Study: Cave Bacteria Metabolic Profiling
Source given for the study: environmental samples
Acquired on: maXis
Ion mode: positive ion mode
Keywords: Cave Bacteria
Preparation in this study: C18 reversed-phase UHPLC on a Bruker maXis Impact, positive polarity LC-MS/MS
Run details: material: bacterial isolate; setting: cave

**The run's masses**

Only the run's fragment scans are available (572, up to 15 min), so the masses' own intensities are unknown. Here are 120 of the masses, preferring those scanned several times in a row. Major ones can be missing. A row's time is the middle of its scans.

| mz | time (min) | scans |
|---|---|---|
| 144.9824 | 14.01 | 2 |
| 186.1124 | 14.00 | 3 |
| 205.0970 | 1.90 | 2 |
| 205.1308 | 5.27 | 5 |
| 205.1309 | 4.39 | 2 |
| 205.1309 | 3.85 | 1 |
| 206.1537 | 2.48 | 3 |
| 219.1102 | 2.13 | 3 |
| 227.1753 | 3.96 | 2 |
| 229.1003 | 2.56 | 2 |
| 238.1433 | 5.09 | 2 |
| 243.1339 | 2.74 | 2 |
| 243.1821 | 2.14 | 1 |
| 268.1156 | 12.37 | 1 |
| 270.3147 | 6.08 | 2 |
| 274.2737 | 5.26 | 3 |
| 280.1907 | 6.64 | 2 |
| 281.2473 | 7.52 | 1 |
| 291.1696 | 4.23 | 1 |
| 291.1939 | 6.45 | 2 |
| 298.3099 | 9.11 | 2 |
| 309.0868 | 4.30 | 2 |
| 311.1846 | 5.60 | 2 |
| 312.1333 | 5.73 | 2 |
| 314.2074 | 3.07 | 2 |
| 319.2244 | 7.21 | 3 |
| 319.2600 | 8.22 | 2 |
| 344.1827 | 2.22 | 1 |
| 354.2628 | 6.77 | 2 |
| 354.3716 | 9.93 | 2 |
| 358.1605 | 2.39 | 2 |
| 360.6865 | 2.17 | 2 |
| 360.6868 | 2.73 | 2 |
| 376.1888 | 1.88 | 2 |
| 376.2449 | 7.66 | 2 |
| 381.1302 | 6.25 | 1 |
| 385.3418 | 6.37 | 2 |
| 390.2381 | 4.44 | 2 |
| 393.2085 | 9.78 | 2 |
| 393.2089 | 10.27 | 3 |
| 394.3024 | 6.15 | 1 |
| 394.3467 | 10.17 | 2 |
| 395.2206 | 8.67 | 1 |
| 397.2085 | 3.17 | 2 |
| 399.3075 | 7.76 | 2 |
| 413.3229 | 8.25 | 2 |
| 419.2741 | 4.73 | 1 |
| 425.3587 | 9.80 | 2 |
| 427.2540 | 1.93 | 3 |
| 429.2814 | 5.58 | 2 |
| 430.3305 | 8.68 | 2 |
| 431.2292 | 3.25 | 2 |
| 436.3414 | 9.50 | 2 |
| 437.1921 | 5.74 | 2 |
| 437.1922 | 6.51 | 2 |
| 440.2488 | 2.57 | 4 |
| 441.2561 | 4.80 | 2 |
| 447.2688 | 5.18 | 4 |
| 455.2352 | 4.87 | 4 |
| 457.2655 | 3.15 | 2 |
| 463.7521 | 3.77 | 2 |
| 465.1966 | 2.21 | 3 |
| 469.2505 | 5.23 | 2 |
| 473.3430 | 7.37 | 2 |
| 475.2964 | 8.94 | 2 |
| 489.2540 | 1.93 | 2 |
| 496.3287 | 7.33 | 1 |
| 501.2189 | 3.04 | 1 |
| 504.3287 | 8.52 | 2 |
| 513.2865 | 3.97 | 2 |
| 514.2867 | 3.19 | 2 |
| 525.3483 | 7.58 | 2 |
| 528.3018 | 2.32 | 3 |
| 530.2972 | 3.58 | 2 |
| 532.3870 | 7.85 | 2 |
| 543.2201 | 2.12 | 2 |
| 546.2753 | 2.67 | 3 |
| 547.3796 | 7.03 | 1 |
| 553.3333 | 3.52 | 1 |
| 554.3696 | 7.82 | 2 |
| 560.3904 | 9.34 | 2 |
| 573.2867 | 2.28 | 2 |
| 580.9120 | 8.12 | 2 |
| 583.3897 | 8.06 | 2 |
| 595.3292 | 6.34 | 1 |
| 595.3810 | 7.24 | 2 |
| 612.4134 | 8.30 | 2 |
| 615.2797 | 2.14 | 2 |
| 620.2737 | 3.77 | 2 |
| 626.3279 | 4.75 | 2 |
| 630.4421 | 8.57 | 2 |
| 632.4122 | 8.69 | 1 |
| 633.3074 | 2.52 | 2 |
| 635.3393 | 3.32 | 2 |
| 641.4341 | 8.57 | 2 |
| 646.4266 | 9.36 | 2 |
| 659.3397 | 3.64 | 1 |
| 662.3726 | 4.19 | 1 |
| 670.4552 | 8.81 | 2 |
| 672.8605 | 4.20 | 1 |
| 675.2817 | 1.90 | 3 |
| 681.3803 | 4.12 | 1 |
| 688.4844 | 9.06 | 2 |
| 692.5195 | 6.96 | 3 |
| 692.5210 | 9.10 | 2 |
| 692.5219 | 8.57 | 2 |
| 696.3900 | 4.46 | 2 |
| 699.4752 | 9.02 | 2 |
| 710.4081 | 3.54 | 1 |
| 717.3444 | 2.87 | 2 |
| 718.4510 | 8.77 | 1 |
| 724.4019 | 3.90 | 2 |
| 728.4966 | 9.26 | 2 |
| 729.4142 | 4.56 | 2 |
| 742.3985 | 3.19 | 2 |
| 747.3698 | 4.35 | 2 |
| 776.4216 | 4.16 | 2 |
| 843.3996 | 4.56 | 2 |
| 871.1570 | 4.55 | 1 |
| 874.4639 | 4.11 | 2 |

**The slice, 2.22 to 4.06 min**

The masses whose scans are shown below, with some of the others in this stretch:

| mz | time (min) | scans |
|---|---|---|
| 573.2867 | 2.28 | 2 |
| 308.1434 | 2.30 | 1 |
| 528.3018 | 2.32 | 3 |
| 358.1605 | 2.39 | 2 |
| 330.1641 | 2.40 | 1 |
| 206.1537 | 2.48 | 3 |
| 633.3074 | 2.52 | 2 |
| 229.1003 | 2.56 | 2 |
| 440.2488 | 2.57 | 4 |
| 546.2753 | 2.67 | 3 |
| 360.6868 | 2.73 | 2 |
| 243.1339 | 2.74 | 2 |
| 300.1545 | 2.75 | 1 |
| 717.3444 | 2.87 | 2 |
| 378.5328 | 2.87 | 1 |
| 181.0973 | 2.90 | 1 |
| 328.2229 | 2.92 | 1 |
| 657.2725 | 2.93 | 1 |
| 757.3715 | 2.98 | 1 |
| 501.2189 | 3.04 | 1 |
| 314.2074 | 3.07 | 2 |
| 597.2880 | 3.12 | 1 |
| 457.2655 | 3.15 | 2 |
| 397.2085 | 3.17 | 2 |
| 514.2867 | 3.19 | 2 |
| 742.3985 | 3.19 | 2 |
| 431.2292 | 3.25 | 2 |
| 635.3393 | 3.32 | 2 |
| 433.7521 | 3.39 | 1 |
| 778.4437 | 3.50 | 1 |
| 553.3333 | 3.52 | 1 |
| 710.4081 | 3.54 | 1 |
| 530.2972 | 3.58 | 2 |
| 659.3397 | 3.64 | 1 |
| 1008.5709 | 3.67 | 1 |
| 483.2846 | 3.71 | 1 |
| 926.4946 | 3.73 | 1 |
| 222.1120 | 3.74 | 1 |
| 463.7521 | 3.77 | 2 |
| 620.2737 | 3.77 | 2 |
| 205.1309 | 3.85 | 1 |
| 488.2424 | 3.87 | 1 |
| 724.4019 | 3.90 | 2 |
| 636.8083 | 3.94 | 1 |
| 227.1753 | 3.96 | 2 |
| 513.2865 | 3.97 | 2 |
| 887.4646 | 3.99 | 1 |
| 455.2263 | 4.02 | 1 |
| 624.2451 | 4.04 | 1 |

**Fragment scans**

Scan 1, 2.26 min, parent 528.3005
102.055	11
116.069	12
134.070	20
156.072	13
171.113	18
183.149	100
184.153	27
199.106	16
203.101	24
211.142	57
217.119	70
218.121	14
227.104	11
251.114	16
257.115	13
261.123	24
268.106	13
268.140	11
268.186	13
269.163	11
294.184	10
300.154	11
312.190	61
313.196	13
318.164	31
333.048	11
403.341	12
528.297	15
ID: C24H42N5O8+; most likely C24H41N5O8 as [M+H]+. No structure assigned. Confidence 0.87. Likely class: Polypeptides. A better scan would help confirm this.

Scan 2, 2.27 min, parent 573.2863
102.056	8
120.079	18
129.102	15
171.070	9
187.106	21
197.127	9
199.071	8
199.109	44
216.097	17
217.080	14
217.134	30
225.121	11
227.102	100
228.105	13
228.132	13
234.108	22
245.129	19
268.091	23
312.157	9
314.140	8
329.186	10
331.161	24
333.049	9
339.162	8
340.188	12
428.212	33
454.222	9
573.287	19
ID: Assigned product ions: 217.134 C13H17N2O+, 199.109 C9H15N2O3+. C24H41N6O10+; most likely C24H40N6O10 as [M+H]+. No structure assigned. Confidence 0.88.

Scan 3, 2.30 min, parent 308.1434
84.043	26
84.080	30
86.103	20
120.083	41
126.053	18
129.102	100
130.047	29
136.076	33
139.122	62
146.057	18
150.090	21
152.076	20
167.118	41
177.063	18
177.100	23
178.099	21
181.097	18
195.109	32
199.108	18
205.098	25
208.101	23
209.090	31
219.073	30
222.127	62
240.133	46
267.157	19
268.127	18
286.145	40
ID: Fragments with one fitting formula: 84.080 C5H10N+. Commonly read as 84.080 (lysine or pipecolate immonium), though other structures fit.

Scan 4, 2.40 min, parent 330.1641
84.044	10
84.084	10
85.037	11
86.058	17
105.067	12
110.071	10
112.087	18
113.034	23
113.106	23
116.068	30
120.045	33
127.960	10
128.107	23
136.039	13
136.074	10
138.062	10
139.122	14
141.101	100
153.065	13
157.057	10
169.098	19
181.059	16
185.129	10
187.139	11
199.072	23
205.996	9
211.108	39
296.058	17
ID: Fragments with one fitting formula: 113.106 C6H13N2+, 86.058 C4H8NO+.

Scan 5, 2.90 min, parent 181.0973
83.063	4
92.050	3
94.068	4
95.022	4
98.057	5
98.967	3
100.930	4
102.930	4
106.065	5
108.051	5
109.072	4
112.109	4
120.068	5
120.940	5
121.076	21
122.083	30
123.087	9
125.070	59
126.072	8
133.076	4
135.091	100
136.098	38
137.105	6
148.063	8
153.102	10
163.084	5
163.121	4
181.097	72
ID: Tentative composition C9H13N2O2+. Confidence 0.82.

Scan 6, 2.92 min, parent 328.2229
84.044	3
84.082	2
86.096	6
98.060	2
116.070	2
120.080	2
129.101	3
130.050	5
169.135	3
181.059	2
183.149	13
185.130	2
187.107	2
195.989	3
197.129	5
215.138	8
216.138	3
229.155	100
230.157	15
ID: C16H30N3O4+; most likely C16H29N3O4 as [M+H]+. No structure assigned. Confidence 0.95. Likely class: Carboxylic acids and derivatives.
Chance of each structure for C16H29N3O4 [M+H]+: Diprotin B, CC(C)CC(NC(=O)C1CCCN1C(=O)C(N)C(C)C)C(=O)O 0.50; CCC(C)C(NC(=O)C1CCCN1C(=O)C(N)C(C)C)C(=O)O 0.31; not listed 0.19

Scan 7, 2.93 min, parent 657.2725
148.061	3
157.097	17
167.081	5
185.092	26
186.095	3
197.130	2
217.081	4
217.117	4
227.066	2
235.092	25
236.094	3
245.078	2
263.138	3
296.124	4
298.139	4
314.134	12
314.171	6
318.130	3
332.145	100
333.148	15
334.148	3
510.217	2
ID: Peaks explained: 314.171 C14H24N3O5+, 185.092 C8H13N2O3+, 157.097 C7H13N2O2+. The ion is C27H41N6O13+. Confidence 0.96. Likely class: Peptidomimetics.

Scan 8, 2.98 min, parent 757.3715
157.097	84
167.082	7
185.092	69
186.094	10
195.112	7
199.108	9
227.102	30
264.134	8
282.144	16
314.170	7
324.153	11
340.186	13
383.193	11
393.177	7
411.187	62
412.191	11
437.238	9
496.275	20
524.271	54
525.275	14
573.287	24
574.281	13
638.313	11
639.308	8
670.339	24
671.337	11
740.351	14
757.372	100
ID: C32H53N8O13+; most likely C32H52N8O13 as [M+H]+. No structure assigned. Confidence 0.97. Likely class: Polypeptides.

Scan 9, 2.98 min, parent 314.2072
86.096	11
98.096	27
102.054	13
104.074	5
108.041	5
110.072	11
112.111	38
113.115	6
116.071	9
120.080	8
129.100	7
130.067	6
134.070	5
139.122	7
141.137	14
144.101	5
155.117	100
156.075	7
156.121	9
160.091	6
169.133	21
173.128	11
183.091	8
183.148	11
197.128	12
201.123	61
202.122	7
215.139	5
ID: Fragment formulas: 201.123 C9H17N2O3+, 169.133 C9H17N2O+, 155.117 C8H15N2O+, 112.111 C7H14N+, 102.054 C4H8NO2+, 98.096 C6H12N+. The ion is C15H28N3O4+. Confidence 0.99. Likely class: Carboxylic acids and derivatives.

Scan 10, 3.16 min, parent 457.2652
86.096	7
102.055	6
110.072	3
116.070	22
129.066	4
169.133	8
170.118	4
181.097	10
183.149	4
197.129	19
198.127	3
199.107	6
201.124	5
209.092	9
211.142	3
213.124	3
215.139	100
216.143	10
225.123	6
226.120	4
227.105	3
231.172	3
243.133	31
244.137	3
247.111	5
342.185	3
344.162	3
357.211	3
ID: Tentative composition C21H37N4O7+. A better scan would help confirm this. Confidence 0.64.

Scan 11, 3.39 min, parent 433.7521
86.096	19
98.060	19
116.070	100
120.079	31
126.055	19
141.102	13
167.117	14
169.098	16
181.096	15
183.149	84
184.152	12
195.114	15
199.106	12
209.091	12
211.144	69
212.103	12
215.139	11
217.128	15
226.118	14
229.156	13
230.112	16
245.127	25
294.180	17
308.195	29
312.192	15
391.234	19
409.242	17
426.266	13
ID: Fragments with one fitting formula: 116.070 C5H10NO2+, 86.096 C5H12N+. Commonly read as 86.096 (leucine or isoleucine immonium), though other structures fit.

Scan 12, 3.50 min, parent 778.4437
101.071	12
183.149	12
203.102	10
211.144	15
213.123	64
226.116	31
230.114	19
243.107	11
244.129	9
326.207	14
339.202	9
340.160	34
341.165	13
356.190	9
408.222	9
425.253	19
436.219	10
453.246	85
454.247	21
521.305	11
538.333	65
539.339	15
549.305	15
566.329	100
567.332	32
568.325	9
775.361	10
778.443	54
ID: Fragment formulas: 211.144 C11H19N2O2+, 183.149 C10H19N2O+, 101.071 C4H9N2O+. [M+H]+ of C36H59N9O10; a weak lead is CCC(C)C(NC(=O)C(CC(N)=O)NC(=O)C(CCC(N)=O)NC(=O)C1CCCN1C(=O)C(N)CC(C)C)C(=O)N1CCCC1C(=O)N1CCCC1C(=O)O or something close to it. Confidence 0.51. Likely class: Polypeptides.
Chance of each structure for C36H59N9O10 [M+H]+: CCC(C)C(NC(=O)C(CC(N)=O)NC(=O)C(CCC(N)=O)NC(=O)C1CCCN1C(=O)C(N)CC(C)C)C(=O)N1CCCC1C(=O)N1CCCC1C(=O)O 0.41; not listed 0.59

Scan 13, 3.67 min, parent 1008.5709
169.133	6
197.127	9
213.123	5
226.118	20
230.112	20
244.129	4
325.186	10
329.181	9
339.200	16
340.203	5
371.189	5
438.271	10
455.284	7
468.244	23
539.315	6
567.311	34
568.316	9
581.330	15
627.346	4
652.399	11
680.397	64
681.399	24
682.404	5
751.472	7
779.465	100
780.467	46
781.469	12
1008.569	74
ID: [M+H]+ of C46H77N11O14; a weak lead is CCC(C)C(NC(=O)C(CCC(=O)O)NC(=O)C(CC(C)C)NC(=O)C(CCC(N)=O)NC(=O)C1CCCN1C(=O)C(N)C(C)C)C(=O)NC(C(=O)N1CCCC1C(=O)NC(CC(N)=O)C(=O)O)C(C)C or something close to it. Confidence 0.63.

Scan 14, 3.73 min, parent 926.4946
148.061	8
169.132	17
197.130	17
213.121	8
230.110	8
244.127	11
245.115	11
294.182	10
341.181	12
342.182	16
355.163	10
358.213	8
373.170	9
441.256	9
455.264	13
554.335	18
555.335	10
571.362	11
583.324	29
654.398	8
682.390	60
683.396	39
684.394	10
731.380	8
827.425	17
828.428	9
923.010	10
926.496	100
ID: C45H68N9O12+; most likely C45H67N9O12 as [M+H]+. No structure assigned. Confidence 0.76.

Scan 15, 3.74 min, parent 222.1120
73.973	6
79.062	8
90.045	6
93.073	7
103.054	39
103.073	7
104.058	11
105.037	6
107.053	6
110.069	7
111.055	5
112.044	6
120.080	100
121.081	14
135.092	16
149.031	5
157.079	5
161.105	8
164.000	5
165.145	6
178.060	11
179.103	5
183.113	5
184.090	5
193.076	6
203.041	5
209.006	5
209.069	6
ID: C12H16NO3+; most likely C12H15NO3 as [M+H]+. No structure assigned. Confidence 0.82. Likely class: Carboxylic acids and derivatives.
Chance of each structure for C12H15NO3 [M+H]+: 3-phenyl-2-(propanoylamino)propanoic acid, CCC(=O)NC(Cc1ccccc1)C(=O)O 0.10; not listed 0.90

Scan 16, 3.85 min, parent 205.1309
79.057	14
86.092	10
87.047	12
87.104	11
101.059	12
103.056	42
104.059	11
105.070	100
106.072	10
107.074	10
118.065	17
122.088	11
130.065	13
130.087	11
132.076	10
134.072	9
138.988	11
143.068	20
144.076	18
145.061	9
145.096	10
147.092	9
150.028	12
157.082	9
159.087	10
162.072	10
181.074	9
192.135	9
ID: Tentative composition C12H17N2O+. A better scan would help confirm this. Confidence 0.53.

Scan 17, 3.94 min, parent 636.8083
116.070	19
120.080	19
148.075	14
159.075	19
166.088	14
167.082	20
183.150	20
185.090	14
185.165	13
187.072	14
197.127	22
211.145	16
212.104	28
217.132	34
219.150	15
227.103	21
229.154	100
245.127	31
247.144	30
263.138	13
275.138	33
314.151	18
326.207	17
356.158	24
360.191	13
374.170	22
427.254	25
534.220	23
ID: Fragments with one fitting formula: 116.070 C5H10NO2+.

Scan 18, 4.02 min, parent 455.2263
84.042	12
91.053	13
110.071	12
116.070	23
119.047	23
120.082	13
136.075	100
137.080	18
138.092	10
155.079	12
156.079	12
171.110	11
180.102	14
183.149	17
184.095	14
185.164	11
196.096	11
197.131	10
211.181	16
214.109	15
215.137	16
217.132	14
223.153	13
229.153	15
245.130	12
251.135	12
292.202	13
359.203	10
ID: Fragments with one fitting formula: 116.070 C5H10NO2+.

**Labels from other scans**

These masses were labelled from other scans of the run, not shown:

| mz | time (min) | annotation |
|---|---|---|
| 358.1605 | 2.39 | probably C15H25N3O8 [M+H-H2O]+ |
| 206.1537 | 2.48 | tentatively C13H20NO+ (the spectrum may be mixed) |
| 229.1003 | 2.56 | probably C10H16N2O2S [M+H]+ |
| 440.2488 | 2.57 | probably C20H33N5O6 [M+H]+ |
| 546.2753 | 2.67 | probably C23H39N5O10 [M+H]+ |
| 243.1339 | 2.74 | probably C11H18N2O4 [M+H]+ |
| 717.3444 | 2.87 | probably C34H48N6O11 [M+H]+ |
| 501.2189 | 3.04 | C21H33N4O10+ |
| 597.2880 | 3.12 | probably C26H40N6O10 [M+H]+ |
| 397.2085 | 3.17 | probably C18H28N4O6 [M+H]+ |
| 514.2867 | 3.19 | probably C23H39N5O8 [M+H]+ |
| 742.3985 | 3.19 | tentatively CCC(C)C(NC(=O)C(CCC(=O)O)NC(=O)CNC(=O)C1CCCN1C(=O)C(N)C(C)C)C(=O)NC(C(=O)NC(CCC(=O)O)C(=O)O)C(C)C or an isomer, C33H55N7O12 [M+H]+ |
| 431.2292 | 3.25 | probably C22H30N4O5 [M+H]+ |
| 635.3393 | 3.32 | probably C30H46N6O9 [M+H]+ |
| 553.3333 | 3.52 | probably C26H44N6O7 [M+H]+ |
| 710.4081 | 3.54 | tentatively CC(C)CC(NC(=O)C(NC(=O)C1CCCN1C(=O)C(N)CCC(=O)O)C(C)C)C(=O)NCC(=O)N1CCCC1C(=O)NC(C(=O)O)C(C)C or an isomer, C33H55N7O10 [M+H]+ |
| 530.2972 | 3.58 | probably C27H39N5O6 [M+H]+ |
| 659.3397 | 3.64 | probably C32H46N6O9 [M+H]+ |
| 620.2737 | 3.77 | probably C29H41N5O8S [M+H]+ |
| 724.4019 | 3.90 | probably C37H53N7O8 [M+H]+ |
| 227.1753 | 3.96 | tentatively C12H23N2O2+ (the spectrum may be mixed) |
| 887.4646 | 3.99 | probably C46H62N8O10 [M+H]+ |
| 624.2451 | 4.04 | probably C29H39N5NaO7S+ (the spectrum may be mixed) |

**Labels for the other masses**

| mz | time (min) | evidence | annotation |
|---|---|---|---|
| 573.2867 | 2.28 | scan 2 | probably C24H40N6O10 [M+H]+ |
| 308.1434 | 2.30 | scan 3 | unassigned |
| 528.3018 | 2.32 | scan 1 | probably C24H41N5O8 [M+H]+ |
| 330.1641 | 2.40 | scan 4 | unassigned |
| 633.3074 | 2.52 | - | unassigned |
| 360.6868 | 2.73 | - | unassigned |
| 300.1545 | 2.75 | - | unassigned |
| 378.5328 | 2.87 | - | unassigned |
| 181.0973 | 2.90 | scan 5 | tentatively C9H13N2O2+ |
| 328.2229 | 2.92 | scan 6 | probably C16H29N3O4 [M+H]+ |
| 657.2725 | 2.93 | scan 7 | C27H41N6O13+ |
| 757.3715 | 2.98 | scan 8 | probably C32H52N8O13 [M+H]+ |
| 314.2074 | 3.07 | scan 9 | C15H28N3O4+ |
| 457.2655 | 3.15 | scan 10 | tentatively C21H37N4O7+ |
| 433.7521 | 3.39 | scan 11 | unassigned |
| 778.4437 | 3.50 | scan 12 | tentatively CCC(C)C(NC(=O)C(CC(N)=O)NC(=O)C(CCC(N)=O)NC(=O)C1CCCN1C(=O)C(N)CC(C)C)C(=O)N1CCCC1C(=O)N1CCCC1C(=O)O or an isomer, C36H59N9O10 [M+H]+ |
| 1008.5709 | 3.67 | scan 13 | tentatively CCC(C)C(NC(=O)C(CCC(=O)O)NC(=O)C(CC(C)C)NC(=O)C(CCC(N)=O)NC(=O)C1CCCN1C(=O)C(N)C(C)C)C(=O)NC(C(=O)N1CCCC1C(=O)NC(CC(N)=O)C(=O)O)C(C)C or an isomer, C46H77N11O14 [M+H]+ |
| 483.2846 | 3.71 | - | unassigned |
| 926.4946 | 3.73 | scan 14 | probably C45H67N9O12 [M+H]+ |
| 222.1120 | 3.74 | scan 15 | probably C12H15NO3 [M+H]+ |
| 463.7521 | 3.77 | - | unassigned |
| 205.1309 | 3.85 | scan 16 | tentatively C12H17N2O+ |
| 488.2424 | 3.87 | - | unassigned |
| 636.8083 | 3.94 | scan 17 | unassigned |
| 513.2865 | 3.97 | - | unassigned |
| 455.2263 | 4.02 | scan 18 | unassigned |